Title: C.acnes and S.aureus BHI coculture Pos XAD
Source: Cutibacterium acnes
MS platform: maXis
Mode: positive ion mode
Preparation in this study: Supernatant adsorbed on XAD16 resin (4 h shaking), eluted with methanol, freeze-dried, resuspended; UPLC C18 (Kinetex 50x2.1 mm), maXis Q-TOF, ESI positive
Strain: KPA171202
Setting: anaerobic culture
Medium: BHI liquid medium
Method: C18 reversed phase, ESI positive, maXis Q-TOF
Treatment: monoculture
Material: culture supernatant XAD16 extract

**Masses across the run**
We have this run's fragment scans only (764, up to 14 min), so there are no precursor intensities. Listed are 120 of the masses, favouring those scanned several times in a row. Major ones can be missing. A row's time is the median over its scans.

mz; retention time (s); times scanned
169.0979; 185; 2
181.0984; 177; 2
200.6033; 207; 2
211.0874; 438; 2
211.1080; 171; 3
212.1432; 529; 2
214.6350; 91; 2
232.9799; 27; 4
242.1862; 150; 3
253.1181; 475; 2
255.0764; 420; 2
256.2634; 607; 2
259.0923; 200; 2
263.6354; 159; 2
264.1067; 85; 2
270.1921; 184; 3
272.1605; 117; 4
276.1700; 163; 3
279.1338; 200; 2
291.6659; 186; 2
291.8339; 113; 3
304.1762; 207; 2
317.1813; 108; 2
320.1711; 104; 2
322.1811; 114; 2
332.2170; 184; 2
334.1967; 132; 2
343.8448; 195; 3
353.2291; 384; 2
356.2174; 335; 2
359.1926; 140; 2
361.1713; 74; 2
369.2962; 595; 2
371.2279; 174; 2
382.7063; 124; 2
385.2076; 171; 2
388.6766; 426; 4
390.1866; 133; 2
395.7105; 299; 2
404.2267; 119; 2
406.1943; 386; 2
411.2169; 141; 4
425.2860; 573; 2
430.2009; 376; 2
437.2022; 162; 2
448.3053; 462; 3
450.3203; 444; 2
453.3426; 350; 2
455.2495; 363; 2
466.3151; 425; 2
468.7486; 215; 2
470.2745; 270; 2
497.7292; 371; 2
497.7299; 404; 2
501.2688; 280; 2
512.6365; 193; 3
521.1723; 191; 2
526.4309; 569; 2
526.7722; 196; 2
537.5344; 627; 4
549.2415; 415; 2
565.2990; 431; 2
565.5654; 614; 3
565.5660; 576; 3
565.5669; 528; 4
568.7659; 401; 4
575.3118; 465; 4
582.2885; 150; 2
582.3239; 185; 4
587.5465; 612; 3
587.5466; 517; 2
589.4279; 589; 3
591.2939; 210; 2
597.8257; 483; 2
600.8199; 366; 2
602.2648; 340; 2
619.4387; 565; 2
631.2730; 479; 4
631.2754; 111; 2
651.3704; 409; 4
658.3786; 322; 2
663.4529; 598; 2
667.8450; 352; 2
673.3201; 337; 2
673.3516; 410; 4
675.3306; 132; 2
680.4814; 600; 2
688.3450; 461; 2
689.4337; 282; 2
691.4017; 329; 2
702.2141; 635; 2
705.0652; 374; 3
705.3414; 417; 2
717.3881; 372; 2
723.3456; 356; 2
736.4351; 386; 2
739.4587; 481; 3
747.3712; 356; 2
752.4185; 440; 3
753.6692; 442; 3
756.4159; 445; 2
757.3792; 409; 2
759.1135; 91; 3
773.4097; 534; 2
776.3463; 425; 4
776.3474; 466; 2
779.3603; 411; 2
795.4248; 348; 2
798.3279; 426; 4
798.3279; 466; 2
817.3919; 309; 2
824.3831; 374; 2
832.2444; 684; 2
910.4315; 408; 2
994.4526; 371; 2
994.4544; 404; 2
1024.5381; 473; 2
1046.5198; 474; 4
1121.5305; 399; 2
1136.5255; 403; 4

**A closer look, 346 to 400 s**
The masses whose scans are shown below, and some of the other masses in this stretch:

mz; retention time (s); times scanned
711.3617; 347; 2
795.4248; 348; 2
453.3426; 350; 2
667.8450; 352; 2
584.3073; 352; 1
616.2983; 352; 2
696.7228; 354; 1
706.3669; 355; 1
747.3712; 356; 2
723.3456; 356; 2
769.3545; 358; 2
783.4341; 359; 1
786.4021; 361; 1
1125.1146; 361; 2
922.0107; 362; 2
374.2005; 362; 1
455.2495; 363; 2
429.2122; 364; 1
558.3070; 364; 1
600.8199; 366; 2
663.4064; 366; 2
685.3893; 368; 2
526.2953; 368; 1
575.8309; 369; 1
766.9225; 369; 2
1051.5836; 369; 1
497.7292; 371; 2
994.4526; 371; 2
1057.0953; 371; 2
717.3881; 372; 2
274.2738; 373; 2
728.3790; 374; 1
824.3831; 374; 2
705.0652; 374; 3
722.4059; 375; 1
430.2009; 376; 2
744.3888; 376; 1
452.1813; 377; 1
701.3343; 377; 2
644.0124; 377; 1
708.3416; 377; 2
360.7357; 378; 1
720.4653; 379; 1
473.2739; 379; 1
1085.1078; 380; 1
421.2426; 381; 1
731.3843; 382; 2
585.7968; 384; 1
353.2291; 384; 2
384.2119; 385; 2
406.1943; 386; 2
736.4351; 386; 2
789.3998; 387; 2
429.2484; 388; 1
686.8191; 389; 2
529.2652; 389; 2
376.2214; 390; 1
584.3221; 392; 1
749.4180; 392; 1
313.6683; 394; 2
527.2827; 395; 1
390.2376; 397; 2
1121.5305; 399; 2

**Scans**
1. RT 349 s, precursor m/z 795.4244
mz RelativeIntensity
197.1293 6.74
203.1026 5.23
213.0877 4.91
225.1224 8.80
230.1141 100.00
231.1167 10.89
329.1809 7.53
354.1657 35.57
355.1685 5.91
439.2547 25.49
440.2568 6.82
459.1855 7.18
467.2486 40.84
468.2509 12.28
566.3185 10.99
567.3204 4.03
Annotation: Likely formula C36H58N8O12 ([M+H]+, ion C36H59N8O12+). Confidence 0.79.
Possible structures for C36H58N8O12 [M+H]+ (probability):
- 0.08 CCC(C)C(NC(=O)C(CCC(=O)O)NC(=O)C(CC(C)C)NC(=O)C1CCC(=O)N1)C(=O)NC(C(=O)N1CCCC1C(=O)NC(CC(N)=O)C(=O)O)C(C)C (in silico)
- 0.03 CCC(C)C(NC(=O)C1CCC(=O)N1)C(=O)NC(CCC(=O)O)C(=O)NC(C(=O)NC(C(=O)N1CCCC1C(=O)NC(CC(N)=O)C(=O)O)C(C)C)C(C)CC (in silico)
- 0.89 other
Fragment ions:
- 197.1293 C10H17N2O2+
- 213.0877 C9H13N2O4+
- 230.1141 C9H16N3O4+

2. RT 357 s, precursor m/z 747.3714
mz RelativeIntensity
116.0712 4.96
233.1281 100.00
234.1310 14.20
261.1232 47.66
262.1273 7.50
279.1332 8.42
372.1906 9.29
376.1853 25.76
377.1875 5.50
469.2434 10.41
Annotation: Likely formula C39H50N6O9 ([M+H]+, ion C39H51N6O9+). Confidence 0.96. Class: Polypeptides.
Fragment ions:
- 116.0712 C5H10NO2+
- 372.1906 C15H26N5O6+

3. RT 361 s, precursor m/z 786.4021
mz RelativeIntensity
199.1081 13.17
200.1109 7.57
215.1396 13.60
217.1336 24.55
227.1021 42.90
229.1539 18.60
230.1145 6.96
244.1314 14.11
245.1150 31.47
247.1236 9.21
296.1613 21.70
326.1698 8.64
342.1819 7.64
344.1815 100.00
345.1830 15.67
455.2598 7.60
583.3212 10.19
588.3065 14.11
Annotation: Likely formula C38H55N7O11 ([M+H]+, ion C38H56N7O11+). A better scan would help confirm this. Confidence 0.75.
Fragment ions:
- 199.1081 C9H15N2O3+
- 215.1396 C10H19N2O3+
- 230.1145 C9H16N3O4+
- 247.1236 C17H15N2+
- 326.1698 C10H24N5O7+

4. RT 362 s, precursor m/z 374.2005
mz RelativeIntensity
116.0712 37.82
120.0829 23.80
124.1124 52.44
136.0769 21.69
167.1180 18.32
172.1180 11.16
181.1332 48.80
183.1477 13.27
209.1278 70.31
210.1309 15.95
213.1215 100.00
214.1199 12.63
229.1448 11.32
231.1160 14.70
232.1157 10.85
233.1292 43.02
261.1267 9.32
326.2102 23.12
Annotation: Small ions: 136.0769 C8H10NO+, 124.1124 C8H14N+, 116.0712 C5H10NO2+. Commonly read as 136.0769 (tyrosine immonium), though other structures fit.

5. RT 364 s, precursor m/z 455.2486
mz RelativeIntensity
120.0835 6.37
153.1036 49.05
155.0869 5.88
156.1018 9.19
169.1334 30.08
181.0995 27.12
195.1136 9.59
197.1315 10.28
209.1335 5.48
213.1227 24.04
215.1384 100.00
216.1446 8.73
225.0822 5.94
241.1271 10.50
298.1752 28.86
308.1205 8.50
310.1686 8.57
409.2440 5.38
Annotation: Ion formula probably C21H35N4O7+.

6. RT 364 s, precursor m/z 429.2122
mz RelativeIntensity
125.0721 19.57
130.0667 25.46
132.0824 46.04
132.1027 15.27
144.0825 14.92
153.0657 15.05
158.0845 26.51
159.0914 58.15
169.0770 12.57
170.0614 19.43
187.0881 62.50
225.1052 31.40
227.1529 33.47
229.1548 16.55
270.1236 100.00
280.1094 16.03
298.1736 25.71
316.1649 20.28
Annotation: Likely formula C22H28N4O5 ([M+H]+, ion C22H29N4O5+). Confidence 0.79.
Possible structures for C22H28N4O5 [M+H]+ (probability):
- 0.08 CC(C)CC(NC(=O)C(Cc1c[nH]c2ccccc12)NC(=O)C1CCC(=O)N1)C(=O)O (in silico)
- 0.04 CCC(C)C(NC(=O)C(Cc1c[nH]c2ccccc12)NC(=O)C1CCC(=O)N1)C(=O)O (in silico)
- 0.88 other
Fragment ions:
- 125.0721 C6H9N2O+
- 130.0667 C9H8N+
- 132.0824 C9H10N+
- 132.1027 C6H14NO2+
- 144.0825 C10H10N+
- 158.0845 C10H10N2+•
- 169.0770 C11H9N2+
- 170.0614 C11H8NO+
- 187.0881 C11H11N2O+
- 225.1052 C14H13N2O+
- 229.1548 C11H21N2O3+
- 270.1236 C12H18N2O5+•
- 280.1094 C16H14N3O2+ loss of C6H15NO3

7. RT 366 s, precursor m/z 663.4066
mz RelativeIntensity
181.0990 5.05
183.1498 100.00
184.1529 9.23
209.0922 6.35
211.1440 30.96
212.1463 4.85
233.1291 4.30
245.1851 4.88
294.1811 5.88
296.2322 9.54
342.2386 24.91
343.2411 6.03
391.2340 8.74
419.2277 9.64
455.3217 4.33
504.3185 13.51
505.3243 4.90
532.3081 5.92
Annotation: Likely formula C33H54N6O8 ([M+H]+, ion C33H55N6O8+). Confidence 0.97. Class: Polypeptides.
Fragment ions:
- 181.0990 C9H13N2O2+
- 183.1498 C10H19N2O+
- 211.1440 C9H17N5O+•
- 233.1291 C13H17N2O2+
- 296.2322 C11H30N5O4+
- 342.2386 C12H32N5O6+
- 419.2277 C16H31N6O7+

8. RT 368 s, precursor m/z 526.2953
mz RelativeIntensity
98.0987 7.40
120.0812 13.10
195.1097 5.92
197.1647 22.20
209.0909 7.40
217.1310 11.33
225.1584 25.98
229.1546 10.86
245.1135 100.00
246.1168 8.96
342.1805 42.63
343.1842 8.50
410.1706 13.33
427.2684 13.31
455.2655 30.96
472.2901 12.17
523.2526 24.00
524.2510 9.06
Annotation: Ion formula probably C23H40N7O7+. The call may need more than this one scan. Confidence 0.63.
Fragment ions:
- 120.0812 C8H10N+
- 195.1097 C5H15N4O4+
- 217.1310 C8H17N4O3+
- 225.1584 C7H21N4O4+
- 342.1805 C14H24N5O5+ loss of C9H16N2O2
- 410.1706 C17H24N5O7+ loss of C6H16N2
- 427.2684 C19H35N6O5+ loss of C4H5NO2
- 455.2655 C20H35N6O6+ loss of C3H5NO
- 472.2901 C20H38N7O6+ loss of C3H2O

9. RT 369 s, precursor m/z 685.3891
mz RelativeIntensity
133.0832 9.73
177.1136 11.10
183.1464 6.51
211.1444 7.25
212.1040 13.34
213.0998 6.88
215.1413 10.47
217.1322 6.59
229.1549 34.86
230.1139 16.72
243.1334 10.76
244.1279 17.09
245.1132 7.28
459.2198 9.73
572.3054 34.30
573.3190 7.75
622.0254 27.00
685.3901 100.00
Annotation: Elutes with scan 7, and together they fit one molecule, C33H54N6O8, as [M+H]+ there and [M+Na]+ here. The ion is then C33H54N6NaO8+.
Fragment ions:
- 212.1040 C9H14N3O3+
- 213.0998 C8H13N4O3+
- 459.2198 C16H32N6NaO8+
- 685.3901 C33H54N6NaO8+ (precursor)

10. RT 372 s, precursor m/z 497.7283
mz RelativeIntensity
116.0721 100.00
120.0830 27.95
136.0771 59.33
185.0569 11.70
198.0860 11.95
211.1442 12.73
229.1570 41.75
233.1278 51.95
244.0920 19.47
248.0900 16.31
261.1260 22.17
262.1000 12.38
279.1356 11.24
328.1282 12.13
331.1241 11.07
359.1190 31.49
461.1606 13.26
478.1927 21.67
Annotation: Small ions: 136.0771 C8H10NO+, 116.0721 C5H10NO2+. Commonly read as 136.0771 (tyrosine immonium), though other structures fit.

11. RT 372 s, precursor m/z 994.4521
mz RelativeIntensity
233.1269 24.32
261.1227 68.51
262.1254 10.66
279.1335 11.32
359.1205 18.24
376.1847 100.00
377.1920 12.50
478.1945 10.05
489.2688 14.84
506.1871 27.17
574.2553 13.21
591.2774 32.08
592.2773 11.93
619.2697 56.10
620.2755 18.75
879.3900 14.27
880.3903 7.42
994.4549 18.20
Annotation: Ion formula probably C47H64N9O15+. Confidence 0.61.
Fragment ions:
- 879.3900 C42H55N8O13+ loss of C5H9NO2
- 994.4549 C47H64N9O15+ (precursor)

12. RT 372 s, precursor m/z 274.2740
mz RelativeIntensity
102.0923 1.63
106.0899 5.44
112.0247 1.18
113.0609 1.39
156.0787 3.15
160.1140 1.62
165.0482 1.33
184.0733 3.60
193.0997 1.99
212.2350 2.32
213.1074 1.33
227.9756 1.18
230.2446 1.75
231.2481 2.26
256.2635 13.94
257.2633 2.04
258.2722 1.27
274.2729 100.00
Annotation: Unassigned.

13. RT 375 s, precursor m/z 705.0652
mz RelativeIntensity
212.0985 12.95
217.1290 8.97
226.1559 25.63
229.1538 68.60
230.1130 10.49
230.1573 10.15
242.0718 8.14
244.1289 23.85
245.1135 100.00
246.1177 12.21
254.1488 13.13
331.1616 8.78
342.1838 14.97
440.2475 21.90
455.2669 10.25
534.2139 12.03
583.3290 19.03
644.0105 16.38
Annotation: Level 4: C20H22ClFN6O19 | [M+H]+.
Fragment ions:
- 212.0985 C7H16ClFN3O+
- 226.1559 C11H20N3O2+
- 230.1130 C12H18ClFN+
- 644.0105 C19H16ClFN3O19+ loss of CH7N3

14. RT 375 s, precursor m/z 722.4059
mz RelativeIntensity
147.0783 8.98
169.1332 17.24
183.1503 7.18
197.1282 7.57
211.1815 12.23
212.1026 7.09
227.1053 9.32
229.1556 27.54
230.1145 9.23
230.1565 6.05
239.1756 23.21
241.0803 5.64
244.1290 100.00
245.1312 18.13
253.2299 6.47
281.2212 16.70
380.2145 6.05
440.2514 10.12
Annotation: Likely formula C34H55N7O10 ([M+H]+, ion C34H56N7O10+). Confidence 0.79.
Fragment ions:
- 147.0783 C5H11N2O3+
- 183.1503 C10H19N2O+
- 211.1815 C12H23N2O+
- 229.1556 C11H21N2O3+
- 230.1145 C9H16N3O4+
- 241.0803 C5H13N4O7+
- 244.1290 C8H16N6O3+•
- 253.2299 C15H29N2O+
- 281.2212 C11H29N4O4+

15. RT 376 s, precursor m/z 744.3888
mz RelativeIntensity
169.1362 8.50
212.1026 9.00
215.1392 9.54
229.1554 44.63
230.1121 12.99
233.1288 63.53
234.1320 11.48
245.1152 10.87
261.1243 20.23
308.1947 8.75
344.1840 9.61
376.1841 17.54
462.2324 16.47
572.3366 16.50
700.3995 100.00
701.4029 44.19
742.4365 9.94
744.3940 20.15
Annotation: Elutes with scan 14, and the two masses fit one molecule, C34H55N7O10, as [M+H]+ there and [M+Na]+ here. That would make the ion C34H55N7NaO10+.
Fragment ions:
- 212.1026 C7H15N3NaO3+
- 229.1554 C11H21N2O3+
- 744.3940 C34H55N7NaO10+ (precursor)

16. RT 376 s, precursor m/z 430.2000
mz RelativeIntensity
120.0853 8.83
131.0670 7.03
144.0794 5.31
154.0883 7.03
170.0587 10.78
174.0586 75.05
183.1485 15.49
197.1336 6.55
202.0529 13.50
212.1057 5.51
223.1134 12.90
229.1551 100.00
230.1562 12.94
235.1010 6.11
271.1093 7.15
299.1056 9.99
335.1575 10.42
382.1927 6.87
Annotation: Likely formula C19H31N3O6S ([M+H]+, ion C19H32N3O6S+). Confidence 0.71. Class: Carboxylic acids and derivatives.
Fragment ions:
- 120.0853 C5H14NS+
- 154.0883 C8H12NO2+
- 170.0587 C8H10O4+•
- 174.0586 C7H12NO2S+
- 197.1336 C15H17+
- 229.1551 C11H21N2O3+
- 235.1010 C10H19O4S+ loss of C9H13N3O2
- 335.1575 C18H25NO3S+•

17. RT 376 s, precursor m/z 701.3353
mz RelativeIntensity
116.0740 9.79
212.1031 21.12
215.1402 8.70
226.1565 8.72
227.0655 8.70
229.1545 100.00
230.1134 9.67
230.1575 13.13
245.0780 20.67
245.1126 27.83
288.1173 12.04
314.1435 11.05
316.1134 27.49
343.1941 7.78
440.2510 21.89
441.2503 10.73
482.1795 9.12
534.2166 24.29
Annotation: Formula only (level 4): C37H42F2N8O4, [M+H]+.
Fragment ions:
- 534.2166 C31H28N5O4+ loss of C6H15F2N3

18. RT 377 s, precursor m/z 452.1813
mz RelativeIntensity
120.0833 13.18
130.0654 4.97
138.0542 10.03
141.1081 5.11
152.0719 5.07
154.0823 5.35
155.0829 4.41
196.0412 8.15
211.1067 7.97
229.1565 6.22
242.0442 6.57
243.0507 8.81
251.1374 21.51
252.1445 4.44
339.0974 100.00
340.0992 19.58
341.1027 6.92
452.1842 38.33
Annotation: Comes out with scan 16, and together they fit one molecule, C19H31N3O6S, as [M+H]+ there and [M+Na]+ here. The ion is then C19H31N3NaO6S+.

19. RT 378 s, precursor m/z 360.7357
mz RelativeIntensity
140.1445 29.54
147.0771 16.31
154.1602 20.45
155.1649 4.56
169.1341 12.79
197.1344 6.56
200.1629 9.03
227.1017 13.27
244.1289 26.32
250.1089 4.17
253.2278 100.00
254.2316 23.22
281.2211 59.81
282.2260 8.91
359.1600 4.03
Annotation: Small ions: 154.1602 C10H20N+, 147.0771 C5H11N2O3+, 140.1445 C9H18N+.

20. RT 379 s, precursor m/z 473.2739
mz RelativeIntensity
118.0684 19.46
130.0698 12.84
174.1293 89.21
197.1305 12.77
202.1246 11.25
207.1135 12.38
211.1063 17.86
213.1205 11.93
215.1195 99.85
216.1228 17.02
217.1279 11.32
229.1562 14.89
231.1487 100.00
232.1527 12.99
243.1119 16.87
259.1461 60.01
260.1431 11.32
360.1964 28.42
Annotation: Ion formula probably C25H37N4O5+. A better scan would help confirm this. Confidence 0.68.
Fragment ions:
- 174.1293 C12H16N+
- 197.1305 C10H17N2O2+
- 202.1246 C13H16NO+
- 207.1135 C11H15N2O2+
- 211.1063 C5H15N4O5+
- 213.1205 C5H17N4O5+
- 215.1195 C13H15N2O+
- 229.1562 C11H21N2O3+
- 259.1461 C15H19N2O2+
- 260.1431 C16H20O3+•

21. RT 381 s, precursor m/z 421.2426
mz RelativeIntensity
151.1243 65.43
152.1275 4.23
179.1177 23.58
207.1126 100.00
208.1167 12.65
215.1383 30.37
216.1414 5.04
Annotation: Likely formula C21H32N4O5 ([M+H]+, ion C21H33N4O5+). Confidence 0.82.
Fragment ions:
- 151.1243 C9H15N2+

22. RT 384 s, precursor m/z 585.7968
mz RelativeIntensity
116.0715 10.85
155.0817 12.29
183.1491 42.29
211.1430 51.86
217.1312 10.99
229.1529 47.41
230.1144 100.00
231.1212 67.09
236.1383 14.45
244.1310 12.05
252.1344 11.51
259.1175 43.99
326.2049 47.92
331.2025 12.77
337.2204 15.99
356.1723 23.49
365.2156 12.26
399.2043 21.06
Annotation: Small ions: 116.0715 C5H10NO2+.

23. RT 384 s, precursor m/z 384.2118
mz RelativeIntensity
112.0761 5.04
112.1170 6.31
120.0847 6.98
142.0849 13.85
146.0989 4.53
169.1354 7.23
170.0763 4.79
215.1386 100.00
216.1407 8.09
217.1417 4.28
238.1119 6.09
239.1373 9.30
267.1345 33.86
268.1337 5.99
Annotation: Composition C18H30N3O6+; not identified further. A better scan would help confirm this.

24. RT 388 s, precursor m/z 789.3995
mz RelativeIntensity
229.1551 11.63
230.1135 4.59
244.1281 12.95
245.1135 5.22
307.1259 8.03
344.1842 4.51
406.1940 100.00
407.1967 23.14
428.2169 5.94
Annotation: Ion formula probably C36H58N6NaO12+. Confidence 0.51.
Fragment ions:
- 230.1135 C7H17N3NaO4+

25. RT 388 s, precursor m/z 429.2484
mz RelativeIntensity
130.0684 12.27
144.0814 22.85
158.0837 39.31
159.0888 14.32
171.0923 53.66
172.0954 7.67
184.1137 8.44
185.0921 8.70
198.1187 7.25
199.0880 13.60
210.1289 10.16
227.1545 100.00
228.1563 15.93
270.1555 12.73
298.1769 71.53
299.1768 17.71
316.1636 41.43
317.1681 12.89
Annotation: Likely formula C23H32N4O4 ([M+H]+, ion C23H33N4O4+). Confidence 0.82.
Fragment ions:
- 144.0814 C10H10N+
- 171.0923 C11H11N2+
- 184.1137 C13H14N+
- 199.0880 C12H11N2O+
- 210.1289 C15H16N+
- 227.1545 C15H19N2+
- 298.1769 C14H24N3O4+ loss of C9H9N
- 299.1768 C18H23N2O2+ loss of C5H10N2O2

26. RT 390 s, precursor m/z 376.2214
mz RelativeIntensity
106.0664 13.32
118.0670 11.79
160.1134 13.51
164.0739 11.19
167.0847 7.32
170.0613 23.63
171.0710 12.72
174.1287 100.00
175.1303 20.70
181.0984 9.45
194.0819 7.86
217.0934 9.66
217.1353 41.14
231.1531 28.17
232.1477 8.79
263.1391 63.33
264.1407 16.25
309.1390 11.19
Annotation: Ion formula probably C20H30N3O4+. Confidence 0.86. Class: Carboxylic acids and derivatives. A better scan would help confirm this.
Fragment ions:
- 106.0664 C7H8N+
- 118.0670 C8H8N+
- 160.1134 C11H14N+
- 170.0613 C11H8NO+
- 174.1287 C12H16N+
- 181.0984 C9H13N2O2+ loss of C11H17NO2
- 194.0819 C10H12NO3+ loss of C10H18N2O
- 217.1353 C13H17N2O+ loss of C7H13NO3

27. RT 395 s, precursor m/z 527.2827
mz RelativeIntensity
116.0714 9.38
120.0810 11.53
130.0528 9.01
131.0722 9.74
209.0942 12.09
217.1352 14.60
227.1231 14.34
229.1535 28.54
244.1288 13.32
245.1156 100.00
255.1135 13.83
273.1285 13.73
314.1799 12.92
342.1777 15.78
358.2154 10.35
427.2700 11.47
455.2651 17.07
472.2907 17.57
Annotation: Small ions: 131.0722 C6H11O3+, 120.0810 C8H10N+, 116.0714 C5H10NO2+.

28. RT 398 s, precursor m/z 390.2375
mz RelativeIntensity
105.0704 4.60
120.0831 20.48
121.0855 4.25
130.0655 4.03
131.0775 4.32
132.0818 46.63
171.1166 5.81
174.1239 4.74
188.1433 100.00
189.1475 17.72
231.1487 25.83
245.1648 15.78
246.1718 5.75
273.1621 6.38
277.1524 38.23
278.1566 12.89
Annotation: Ion formula probably C21H32N3O4+.

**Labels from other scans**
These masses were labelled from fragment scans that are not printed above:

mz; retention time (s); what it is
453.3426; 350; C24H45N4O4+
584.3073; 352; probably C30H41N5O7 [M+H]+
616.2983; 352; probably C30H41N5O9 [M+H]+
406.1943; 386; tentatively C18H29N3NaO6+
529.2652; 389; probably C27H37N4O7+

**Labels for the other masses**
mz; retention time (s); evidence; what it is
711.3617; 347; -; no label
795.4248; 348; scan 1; probably C36H58N8O12 [M+H]+
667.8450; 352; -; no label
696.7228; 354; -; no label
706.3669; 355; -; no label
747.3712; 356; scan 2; probably C39H50N6O9 [M+H]+
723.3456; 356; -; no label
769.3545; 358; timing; probably [M+Na]+ of the molecule that gives 747.3712 (C39H50N6O9)
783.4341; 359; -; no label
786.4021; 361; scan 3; probably C38H55N7O11 [M+H]+
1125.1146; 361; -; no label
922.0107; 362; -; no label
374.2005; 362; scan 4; no label
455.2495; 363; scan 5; tentatively C21H35N4O7+
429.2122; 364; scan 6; probably C22H28N4O5 [M+H]+
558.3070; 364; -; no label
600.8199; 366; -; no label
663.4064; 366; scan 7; probably C33H54N6O8 [M+H]+
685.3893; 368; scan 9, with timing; probably [M+Na]+ of the molecule that gives 663.4064 (C33H54N6O8)
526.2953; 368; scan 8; tentatively C23H40N7O7+
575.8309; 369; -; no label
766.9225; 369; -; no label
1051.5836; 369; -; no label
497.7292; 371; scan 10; no label
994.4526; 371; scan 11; tentatively C47H64N9O15+
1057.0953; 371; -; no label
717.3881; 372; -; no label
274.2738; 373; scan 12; no label
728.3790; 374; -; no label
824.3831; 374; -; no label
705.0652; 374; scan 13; probably C20H22ClFN6O19 [M+H]+
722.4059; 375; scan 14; probably C34H55N7O10 [M+H]+
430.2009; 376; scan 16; probably C19H31N3O6S [M+H]+
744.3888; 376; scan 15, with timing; probably [M+Na]+ of the molecule that gives 722.4059 (C34H55N7O10)
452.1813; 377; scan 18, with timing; probably [M+Na]+ of the molecule that gives 430.2009 (C19H31N3O6S)
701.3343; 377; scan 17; probably C37H42F2N8O4 [M+H]+
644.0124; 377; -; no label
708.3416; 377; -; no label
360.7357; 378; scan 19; no label
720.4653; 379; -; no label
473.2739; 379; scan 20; tentatively C25H37N4O5+
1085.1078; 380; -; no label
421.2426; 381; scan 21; probably C21H32N4O5 [M+H]+
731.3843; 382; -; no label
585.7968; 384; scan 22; no label
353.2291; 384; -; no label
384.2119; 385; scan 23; probably C18H30N3O6+
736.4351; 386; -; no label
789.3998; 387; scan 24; tentatively C36H58N6NaO12+
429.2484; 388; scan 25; probably C23H32N4O4 [M+H]+
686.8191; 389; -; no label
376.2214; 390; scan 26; tentatively C20H30N3O4+
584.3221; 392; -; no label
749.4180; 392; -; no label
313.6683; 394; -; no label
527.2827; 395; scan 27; no label
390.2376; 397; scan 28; tentatively C21H32N3O4+
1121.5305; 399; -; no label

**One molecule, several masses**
- At 356 s, 2 masses probably come from one molecule, C39H50N6O9: 747.3712 [M+H]+ and 769.3545 [M+Na]+.
- At 366 s, 2 masses probably come from one molecule, C33H54N6O8: 663.4064 [M+H]+ and 685.3893 [M+Na]+.
- At 375 s, 2 masses probably come from one molecule, C34H55N7O10: 722.4059 [M+H]+ and 744.3888 [M+Na]+.
- At 376 s, 2 masses probably come from one molecule, C19H31N3O6S: 430.2009 [M+H]+ and 452.1813 [M+Na]+.